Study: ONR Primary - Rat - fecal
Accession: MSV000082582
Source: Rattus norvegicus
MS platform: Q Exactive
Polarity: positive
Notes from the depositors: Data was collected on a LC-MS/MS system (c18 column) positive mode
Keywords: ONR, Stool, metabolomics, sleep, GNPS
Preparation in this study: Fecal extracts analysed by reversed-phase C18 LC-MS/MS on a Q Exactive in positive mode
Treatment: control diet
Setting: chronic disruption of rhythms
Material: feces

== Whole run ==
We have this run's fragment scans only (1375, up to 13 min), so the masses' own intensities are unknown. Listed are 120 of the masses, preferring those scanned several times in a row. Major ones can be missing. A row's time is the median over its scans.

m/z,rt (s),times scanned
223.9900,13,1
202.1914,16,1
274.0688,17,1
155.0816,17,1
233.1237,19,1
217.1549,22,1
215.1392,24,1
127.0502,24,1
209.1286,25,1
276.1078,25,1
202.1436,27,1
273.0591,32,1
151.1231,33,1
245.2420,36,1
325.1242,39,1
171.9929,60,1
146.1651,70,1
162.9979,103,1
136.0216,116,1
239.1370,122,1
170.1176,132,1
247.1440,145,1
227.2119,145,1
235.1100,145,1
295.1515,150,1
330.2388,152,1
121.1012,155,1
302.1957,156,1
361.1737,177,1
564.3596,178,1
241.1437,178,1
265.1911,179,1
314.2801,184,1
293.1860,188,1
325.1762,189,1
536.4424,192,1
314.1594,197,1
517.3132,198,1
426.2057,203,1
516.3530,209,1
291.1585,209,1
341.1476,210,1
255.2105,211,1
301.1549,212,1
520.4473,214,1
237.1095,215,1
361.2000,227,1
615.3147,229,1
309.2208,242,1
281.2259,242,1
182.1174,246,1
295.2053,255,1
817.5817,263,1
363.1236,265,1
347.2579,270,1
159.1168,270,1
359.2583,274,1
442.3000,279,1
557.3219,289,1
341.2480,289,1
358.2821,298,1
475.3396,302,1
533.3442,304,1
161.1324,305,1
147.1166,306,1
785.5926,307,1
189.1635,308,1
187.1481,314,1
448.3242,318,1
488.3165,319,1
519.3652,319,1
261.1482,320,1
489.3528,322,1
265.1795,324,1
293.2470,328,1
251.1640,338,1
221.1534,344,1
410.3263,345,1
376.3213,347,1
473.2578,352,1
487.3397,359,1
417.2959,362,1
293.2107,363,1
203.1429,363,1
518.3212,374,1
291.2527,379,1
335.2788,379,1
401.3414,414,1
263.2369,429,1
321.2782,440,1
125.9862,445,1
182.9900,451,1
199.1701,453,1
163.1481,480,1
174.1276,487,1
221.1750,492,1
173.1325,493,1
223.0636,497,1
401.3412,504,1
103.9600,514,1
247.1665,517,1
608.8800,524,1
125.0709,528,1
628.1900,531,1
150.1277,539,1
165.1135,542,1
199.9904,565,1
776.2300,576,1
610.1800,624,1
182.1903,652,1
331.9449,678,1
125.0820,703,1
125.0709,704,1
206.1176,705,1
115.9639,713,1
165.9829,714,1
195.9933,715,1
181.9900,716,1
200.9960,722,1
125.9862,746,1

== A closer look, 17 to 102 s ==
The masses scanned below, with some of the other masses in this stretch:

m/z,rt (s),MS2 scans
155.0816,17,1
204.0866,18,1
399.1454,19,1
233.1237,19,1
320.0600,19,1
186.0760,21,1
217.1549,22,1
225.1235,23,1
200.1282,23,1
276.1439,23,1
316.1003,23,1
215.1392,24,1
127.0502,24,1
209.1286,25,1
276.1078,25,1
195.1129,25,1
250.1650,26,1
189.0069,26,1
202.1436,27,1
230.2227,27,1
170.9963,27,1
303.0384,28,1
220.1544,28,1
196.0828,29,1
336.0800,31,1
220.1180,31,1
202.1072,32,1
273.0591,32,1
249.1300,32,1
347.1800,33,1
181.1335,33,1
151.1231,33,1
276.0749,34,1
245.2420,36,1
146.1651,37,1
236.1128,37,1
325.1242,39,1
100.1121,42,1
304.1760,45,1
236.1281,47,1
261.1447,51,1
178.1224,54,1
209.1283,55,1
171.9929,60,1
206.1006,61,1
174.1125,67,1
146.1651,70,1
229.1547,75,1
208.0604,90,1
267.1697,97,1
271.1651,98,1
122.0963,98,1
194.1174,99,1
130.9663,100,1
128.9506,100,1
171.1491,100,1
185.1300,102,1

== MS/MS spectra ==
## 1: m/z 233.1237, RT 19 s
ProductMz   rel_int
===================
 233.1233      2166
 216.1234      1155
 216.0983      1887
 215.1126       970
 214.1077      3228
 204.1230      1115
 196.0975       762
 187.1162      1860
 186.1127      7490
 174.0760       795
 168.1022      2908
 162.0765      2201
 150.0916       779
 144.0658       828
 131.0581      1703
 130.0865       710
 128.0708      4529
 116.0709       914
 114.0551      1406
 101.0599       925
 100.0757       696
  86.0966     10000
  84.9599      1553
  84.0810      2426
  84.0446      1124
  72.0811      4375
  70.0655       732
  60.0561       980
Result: Losses from the precursor: NH3 to 216.0983. Fragments with one fitting formula: 162.0765 C6H12NO4+, 144.0658 C6H10NO3+, 130.0865 C6H12NO2+, 128.0708 C6H10NO2+, 116.0709 C5H10NO2+, 114.0551 C5H8NO2+, 100.0757 C5H10NO+, 84.0446 C4H6NO+, 72.0811 C4H10N+, 70.0655 C4H8N+.

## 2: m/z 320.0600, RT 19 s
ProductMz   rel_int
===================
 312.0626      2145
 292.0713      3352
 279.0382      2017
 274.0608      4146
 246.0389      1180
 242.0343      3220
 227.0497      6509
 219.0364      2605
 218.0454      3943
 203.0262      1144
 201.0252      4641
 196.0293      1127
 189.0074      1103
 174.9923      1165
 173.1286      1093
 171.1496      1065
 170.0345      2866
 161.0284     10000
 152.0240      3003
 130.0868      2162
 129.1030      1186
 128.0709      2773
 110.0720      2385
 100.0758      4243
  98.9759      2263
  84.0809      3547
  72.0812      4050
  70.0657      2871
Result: Fragments with one fitting formula: 130.0868 C6H12NO2+, 128.0709 C6H10NO2+, 100.0758 C5H10NO+, 84.0809 C5H10N+, 72.0812 C4H10N+, 70.0657 C4H8N+. Possible markers: 84.0809 (lysine or pipecolate immonium), 70.0657 (proline immonium).

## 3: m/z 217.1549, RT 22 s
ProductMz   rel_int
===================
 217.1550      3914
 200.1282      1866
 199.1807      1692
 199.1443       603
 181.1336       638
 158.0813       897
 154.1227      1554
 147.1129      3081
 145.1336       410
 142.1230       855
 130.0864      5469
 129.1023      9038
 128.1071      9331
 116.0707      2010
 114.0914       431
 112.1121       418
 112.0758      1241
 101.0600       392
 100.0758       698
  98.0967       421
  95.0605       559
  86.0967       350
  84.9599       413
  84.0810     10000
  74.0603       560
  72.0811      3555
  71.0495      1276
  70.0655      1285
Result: Level 3: C10H20N2O3 | [M+H]+ | Lys-C4:0 or isomer | CCCC(=O)NC(CCCCN)C(=O)O Could also be C4:0 N-Acyl Lysine (CCCC(=O)NCCCCC(N)C(=O)O).
Peak assignments: 70.0655 C4H8N+ | 71.0495 C4H7O+ | 72.0811 C4H10N+ | 74.0603 C3H8NO+ | 84.0810 C5H10N+ | 86.0967 C5H12N+ | 112.0758 C6H10NO+ | 116.0707 C5H10NO2+ | 129.1023 C6H13N2O+ | 130.0864 C6H12NO2+ | 147.1129 C6H15N2O2+ | 154.1227 C9H16NO+ | 181.1336 C10H17N2O+ | 199.1443 C10H19N2O2+ | 200.1282 C10H18NO3+ | 217.1550 C10H21N2O3+ (precursor)

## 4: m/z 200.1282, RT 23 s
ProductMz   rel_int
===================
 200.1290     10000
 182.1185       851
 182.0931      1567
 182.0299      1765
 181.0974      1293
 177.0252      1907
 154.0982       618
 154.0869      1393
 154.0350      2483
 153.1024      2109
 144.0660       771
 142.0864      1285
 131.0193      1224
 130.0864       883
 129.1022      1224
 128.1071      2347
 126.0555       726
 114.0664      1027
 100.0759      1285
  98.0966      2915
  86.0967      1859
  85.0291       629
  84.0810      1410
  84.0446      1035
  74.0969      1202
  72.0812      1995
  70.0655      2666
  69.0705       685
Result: Comes out with scan 3, and the two masses fit one molecule, C10H20N2O3, as [M+H]+ there and [M+H-NH3]+ here. So this ion is probably C10H18NO3+.
Peak assignments: 69.0705 C5H9+ | 70.0655 C4H8N+ | 72.0812 C4H10N+ | 74.0969 C4H12N+ | 84.0446 C4H6NO+ | 84.0810 C5H10N+ | 85.0291 C4H5O2+ | 86.0967 C5H12N+ | 98.0966 C6H12N+ | 100.0759 C5H10NO+ | 126.0555 C6H8NO2+ | 128.1071 C7H14NO+ | 130.0864 C6H12NO2+ | 142.0864 C7H12NO2+ | 144.0660 C6H10NO3+ | 154.0869 C8H12NO2+ | 182.0931 C10H14O3+• | 182.1185 C10H16NO2+ | 200.1290 C10H18NO3+ (precursor)

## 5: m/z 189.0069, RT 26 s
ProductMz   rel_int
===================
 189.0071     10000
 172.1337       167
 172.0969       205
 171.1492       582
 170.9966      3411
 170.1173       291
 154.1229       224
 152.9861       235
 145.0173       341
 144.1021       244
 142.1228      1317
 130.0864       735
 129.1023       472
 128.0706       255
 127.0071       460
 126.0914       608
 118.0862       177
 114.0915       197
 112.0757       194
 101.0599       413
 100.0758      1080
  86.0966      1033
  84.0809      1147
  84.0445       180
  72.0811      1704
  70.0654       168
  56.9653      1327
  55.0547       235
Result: Losses from the precursor: H2O to 170.9966, CO2 to 145.0173, C5H8O4 to 56.9653. Fragments with one fitting formula: 84.0445 C4H6NO+.

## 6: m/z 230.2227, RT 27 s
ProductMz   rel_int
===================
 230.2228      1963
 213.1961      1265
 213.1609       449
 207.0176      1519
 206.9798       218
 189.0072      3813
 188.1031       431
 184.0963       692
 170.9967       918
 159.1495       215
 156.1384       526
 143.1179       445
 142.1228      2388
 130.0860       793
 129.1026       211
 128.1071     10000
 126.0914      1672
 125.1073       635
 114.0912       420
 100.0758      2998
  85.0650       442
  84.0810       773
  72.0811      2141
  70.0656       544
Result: Likely formula C12H27N3O ([M+H]+, ion C12H28N3O+). (p = 0.88).
Ranked candidates for C12H27N3O [M+H]+: CCCCC(=O)NCCCNCCCCN (in silico) 15% | CC(C)CC(=O)NCCCNCCCCN (in silico) 3% | something else 82%
Peak assignments: 70.0656 C4H8N+ | 72.0811 C4H10N+ | 84.0810 C5H10N+ | 85.0650 C5H9O+ | 100.0758 C5H10NO+ | 114.0912 C6H12NO+ | 125.1073 C7H13N2+ | 126.0914 C7H12NO+ | 128.1071 C7H14NO+ | 142.1228 C8H16NO+ | 143.1179 C7H15N2O+ | 156.1384 C9H18NO+ | 213.1961 C12H25N2O+ | 230.2228 C12H28N3O+ (precursor)

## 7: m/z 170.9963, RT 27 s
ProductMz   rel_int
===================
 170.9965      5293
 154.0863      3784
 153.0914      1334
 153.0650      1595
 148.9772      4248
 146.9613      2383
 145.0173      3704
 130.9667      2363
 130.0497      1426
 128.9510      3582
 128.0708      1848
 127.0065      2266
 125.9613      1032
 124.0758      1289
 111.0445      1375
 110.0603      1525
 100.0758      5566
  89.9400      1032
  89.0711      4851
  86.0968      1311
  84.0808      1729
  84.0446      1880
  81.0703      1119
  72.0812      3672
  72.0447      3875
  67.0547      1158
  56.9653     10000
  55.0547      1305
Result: Losses from the precursor: CO2 to 127.0065.

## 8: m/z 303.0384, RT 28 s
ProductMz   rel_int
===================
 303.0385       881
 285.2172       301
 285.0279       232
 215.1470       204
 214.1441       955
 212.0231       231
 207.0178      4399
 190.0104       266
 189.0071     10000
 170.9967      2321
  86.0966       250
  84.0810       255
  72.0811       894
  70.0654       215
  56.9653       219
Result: Losses from the precursor: C5H8O4 to 170.9967. Fragments with one fitting formula: 72.0811 C4H10N+.

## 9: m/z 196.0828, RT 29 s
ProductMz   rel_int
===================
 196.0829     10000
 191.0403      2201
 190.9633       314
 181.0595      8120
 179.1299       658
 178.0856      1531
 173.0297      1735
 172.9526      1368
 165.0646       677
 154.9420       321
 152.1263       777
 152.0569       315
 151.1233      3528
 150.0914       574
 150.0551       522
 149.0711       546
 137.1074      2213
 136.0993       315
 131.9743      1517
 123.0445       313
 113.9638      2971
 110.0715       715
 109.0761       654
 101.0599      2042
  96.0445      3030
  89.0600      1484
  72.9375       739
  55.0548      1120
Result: Best ion formula, uncertain: C7H10N5O2+.

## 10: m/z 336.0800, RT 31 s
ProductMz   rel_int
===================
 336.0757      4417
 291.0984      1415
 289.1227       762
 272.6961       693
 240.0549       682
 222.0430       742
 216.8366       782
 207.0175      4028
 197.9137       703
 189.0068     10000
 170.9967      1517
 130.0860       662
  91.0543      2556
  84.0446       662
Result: Fragments with one fitting formula: 91.0543 C7H7+, 84.0446 C4H6NO+. Possible markers: 91.0543 (benzyl or tropylium).

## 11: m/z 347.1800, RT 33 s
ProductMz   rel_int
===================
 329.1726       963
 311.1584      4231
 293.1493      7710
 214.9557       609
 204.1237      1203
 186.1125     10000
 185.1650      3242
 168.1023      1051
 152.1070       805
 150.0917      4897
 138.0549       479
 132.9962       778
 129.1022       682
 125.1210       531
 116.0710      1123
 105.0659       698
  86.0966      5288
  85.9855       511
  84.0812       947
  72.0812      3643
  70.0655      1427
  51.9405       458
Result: Likely formula C15H26N2O7 ([M+H]+, ion C15H27N2O7+). (p = 0.74). Likely class: Carboxylic acids and derivatives.
Peak assignments: 70.0655 C4H8N+ | 72.0812 C4H10N+ | 84.0812 C5H10N+ | 86.0966 C5H12N+ | 105.0659 C3H9N2O2+ | 116.0710 C5H10NO2+ | 129.1022 C6H13N2O+ | 138.0549 C7H8NO2+ | 150.0917 C9H12NO+ | 152.1070 C9H14NO+ | 168.1023 C9H14NO2+ | 185.1650 C10H21N2O+ | 186.1125 C9H16NO3+ | 204.1237 C9H18NO4+ | 293.1493 C15H21N2O4+

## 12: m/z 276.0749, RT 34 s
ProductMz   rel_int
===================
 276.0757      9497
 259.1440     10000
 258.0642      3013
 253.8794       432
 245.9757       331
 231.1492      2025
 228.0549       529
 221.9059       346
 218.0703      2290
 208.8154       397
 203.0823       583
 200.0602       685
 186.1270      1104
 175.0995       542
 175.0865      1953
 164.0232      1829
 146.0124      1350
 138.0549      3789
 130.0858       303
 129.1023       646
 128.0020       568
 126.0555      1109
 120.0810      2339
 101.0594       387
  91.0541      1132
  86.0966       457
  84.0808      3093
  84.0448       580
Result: Losses from the precursor: H2O to 258.0642. Fragments with one fitting formula: 138.0549 C7H8NO2+, 129.1023 C6H13N2O+, 126.0555 C6H8NO2+, 120.0810 C8H10N+, 91.0541 C7H7+, 84.0808 C5H10N+, 84.0448 C4H6NO+. Possible markers: 120.0810 (phenylalanine immonium), 84.0808 (lysine or pipecolate immonium).

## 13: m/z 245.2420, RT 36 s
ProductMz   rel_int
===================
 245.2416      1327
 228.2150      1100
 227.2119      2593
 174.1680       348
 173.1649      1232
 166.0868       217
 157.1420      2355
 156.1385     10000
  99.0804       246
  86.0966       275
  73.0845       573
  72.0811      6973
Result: Not annotated.

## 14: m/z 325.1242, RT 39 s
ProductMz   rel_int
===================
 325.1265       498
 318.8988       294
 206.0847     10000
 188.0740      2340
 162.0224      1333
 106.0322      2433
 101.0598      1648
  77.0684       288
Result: Fragments with one fitting formula: 101.0598 C5H9O2+. Ranked ion formulas (unconfirmed): C12H25N2O4S2+, score 0.18.

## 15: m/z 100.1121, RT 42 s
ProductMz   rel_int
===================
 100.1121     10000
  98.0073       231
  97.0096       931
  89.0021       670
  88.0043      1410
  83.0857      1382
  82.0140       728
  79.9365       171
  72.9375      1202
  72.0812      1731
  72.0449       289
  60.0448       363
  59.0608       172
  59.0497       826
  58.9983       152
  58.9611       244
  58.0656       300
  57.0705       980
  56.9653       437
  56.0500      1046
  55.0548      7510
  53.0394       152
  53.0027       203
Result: Tentatively Cyclohexylamine, NC1CCCCC1 (C6H13N, [M+H]+). (p = 0.55).
Ranked candidates for C6H13N [M+H]+: Cyclohexylamine, NC1CCCCC1 55% | something else 45%
Peak assignments: 55.0548 C4H7+ | 56.0500 C3H6N+ | 57.0705 C4H9+ | 72.0812 C4H10N+ | 83.0857 C6H11+ | 100.1121 C6H14N+ (precursor)

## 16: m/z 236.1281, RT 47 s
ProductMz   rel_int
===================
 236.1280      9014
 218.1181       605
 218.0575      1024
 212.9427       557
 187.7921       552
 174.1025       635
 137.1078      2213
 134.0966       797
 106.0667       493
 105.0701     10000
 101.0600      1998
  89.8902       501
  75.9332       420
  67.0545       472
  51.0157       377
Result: Ion formula C13H18NO3+; adduct and structure open. A better scan would help confirm this. (p = 0.96).
Peak assignments: 67.0545 C5H7+ | 101.0600 C5H9O2+ | 105.0701 C8H9+ | 134.0966 C9H12N+ | 218.1181 C13H16NO2+ | 236.1280 C13H18NO3+ (precursor)

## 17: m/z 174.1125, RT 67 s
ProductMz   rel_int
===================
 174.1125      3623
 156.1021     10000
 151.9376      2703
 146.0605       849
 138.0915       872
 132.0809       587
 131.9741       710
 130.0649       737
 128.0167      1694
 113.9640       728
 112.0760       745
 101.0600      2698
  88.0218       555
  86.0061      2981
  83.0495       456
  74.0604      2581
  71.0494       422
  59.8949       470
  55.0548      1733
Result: [M+H]+ of C8H15NO3; a weak lead is swainsonine, OC1CN2CCCC(O)C2C1O or something close to it. (p = 0.55).
Ranked candidates for C8H15NO3 [M+H]+: swainsonine, OC1CN2CCCC(O)C2C1O 33% | 1,2,3,5,6,7,8,8a-octahydroindolizine-1,7,8-triol, OC1CCN2CCC(O)C2C1O 5% | something else 62%
Peak assignments: 55.0548 C4H7+ | 71.0494 C4H7O+ | 74.0604 C3H8NO+ | 83.0495 C5H7O+ | 101.0600 C5H9O2+ | 112.0760 C6H10NO+ | 138.0915 C8H12NO+ | 156.1021 C8H14NO2+ | 174.1125 C8H16NO3+ (precursor)

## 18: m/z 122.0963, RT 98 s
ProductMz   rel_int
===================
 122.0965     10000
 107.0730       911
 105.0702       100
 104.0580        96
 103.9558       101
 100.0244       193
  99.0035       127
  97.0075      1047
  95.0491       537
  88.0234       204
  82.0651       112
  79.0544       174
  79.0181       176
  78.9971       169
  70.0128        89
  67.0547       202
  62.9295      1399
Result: Best ion formula, uncertain: C8H12N+.

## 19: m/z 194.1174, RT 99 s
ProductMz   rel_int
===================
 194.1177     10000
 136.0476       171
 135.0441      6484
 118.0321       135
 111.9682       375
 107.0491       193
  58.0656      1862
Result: [M]+ of C11H16NO2; a weak lead is (4-carboxyphenyl)methyl-trimethylazanium, C[N+](C)(C)Cc1ccc(C(=O)O)cc1 or something close to it. (p = 0.52).
Ranked candidates for C11H16NO2 [M]+: (4-carboxyphenyl)methyl-trimethylazanium, C[N+](C)(C)Cc1ccc(C(=O)O)cc1 48% | (3-carboxyphenyl)methyl-trimethylazanium, C[N+](C)(C)Cc1cccc(C(=O)O)c1 6% | something else 46%
Peak assignments: 58.0656 C3H8N+ | 135.0441 C8H7O2+ | 194.1177 C11H16NO2+ (precursor)

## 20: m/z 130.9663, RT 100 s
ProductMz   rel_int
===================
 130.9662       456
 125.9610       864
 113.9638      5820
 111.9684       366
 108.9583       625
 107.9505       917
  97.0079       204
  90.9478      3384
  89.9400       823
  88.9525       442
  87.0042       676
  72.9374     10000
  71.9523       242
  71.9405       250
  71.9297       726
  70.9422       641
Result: Likely inorganic or metal-containing ion. (p = 0.80)

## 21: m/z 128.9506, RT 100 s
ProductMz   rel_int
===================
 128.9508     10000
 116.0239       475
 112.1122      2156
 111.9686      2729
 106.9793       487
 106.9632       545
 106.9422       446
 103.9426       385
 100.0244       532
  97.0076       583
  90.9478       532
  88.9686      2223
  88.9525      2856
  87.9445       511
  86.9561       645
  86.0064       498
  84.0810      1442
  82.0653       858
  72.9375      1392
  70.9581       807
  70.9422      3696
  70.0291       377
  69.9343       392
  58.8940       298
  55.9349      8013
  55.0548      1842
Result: Likely inorganic or metal-containing ion. (p = 0.80)

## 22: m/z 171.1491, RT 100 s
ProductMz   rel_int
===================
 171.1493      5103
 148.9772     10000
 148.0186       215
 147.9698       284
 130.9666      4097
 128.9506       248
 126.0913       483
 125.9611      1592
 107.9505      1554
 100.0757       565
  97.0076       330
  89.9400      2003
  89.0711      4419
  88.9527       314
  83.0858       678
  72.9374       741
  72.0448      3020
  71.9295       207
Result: Best ion formula, uncertain: C9H19N2O+. Much of the strong signal is not assigned to this ion.

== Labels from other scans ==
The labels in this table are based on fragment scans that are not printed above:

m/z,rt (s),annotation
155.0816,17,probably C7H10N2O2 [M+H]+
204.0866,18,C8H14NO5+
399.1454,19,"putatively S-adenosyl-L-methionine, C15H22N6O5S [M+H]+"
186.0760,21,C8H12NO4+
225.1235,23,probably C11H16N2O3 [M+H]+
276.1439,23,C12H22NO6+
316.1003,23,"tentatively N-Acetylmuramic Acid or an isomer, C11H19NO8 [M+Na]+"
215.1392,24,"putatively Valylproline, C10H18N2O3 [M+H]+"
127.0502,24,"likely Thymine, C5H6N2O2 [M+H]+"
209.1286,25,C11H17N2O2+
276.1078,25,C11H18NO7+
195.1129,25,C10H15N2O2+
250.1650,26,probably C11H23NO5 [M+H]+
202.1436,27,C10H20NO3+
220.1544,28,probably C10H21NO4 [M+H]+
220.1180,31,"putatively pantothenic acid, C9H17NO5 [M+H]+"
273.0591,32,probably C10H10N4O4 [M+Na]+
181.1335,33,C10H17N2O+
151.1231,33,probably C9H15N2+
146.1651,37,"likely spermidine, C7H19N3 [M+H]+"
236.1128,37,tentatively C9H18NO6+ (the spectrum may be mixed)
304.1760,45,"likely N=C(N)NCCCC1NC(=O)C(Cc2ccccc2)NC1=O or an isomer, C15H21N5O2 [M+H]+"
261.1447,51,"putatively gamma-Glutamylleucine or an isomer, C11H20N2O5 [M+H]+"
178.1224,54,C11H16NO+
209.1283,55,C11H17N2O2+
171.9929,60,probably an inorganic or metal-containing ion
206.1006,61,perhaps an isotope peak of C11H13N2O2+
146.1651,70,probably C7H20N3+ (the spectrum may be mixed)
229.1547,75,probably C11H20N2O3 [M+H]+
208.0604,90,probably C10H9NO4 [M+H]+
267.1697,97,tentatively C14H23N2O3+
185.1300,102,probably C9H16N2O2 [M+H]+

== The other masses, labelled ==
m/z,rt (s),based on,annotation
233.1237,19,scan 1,unassigned
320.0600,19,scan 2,unassigned
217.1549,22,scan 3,"tentatively Lys-C4:0 or an isomer, C10H20N2O3 [M+H]+"
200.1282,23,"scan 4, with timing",probably [M+H-NH3]+ of the molecule that gives 217.1549 (tentatively Lys-C4:0 or an isomer)
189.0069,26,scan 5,unassigned
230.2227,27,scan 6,probably C12H27N3O [M+H]+
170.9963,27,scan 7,unassigned
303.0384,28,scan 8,unassigned
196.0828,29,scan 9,tentatively C7H10N5O2+
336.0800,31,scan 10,unassigned
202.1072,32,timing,probably [M+H-H2O]+ of the molecule that gives 220.1180 (putatively pantothenic acid)
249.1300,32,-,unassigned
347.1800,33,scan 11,probably C15H26N2O7 [M+H]+
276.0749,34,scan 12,unassigned
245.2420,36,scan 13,unassigned
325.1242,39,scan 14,unassigned
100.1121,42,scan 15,"tentatively Cyclohexylamine, C6H13N [M+H]+, usually a lab contaminant"
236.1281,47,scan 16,probably C13H18NO3+
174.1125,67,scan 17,"tentatively swainsonine or an isomer, C8H15NO3 [M+H]+"
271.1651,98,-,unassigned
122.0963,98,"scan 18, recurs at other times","tentatively C8H12N+ (perhaps background, or a peak's tail)"
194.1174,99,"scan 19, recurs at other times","tentatively (4-carboxyphenyl)methyl-trimethylazanium or an isomer, C11H16NO2 [M]+, usually a lab contaminant (perhaps background, or a peak's tail)"
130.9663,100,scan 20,probably an inorganic or metal-containing ion
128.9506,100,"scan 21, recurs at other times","probably an inorganic or metal-containing ion (perhaps background, or a peak's tail)"
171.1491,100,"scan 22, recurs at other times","tentatively C9H19N2O+ (the spectrum may be mixed) (perhaps background, or a peak's tail)"

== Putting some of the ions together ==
- At 22 s, 2 masses probably come from one molecule, tentatively Lys-C4:0 or an isomer (C10H20N2O3): 217.1549 [M+H]+ and 200.1282 [M+H-NH3]+.
- At 31 s, 2 masses probably come from one molecule, putatively pantothenic acid (C9H17NO5): 220.1180 [M+H]+ and 202.1072 [M+H-H2O]+.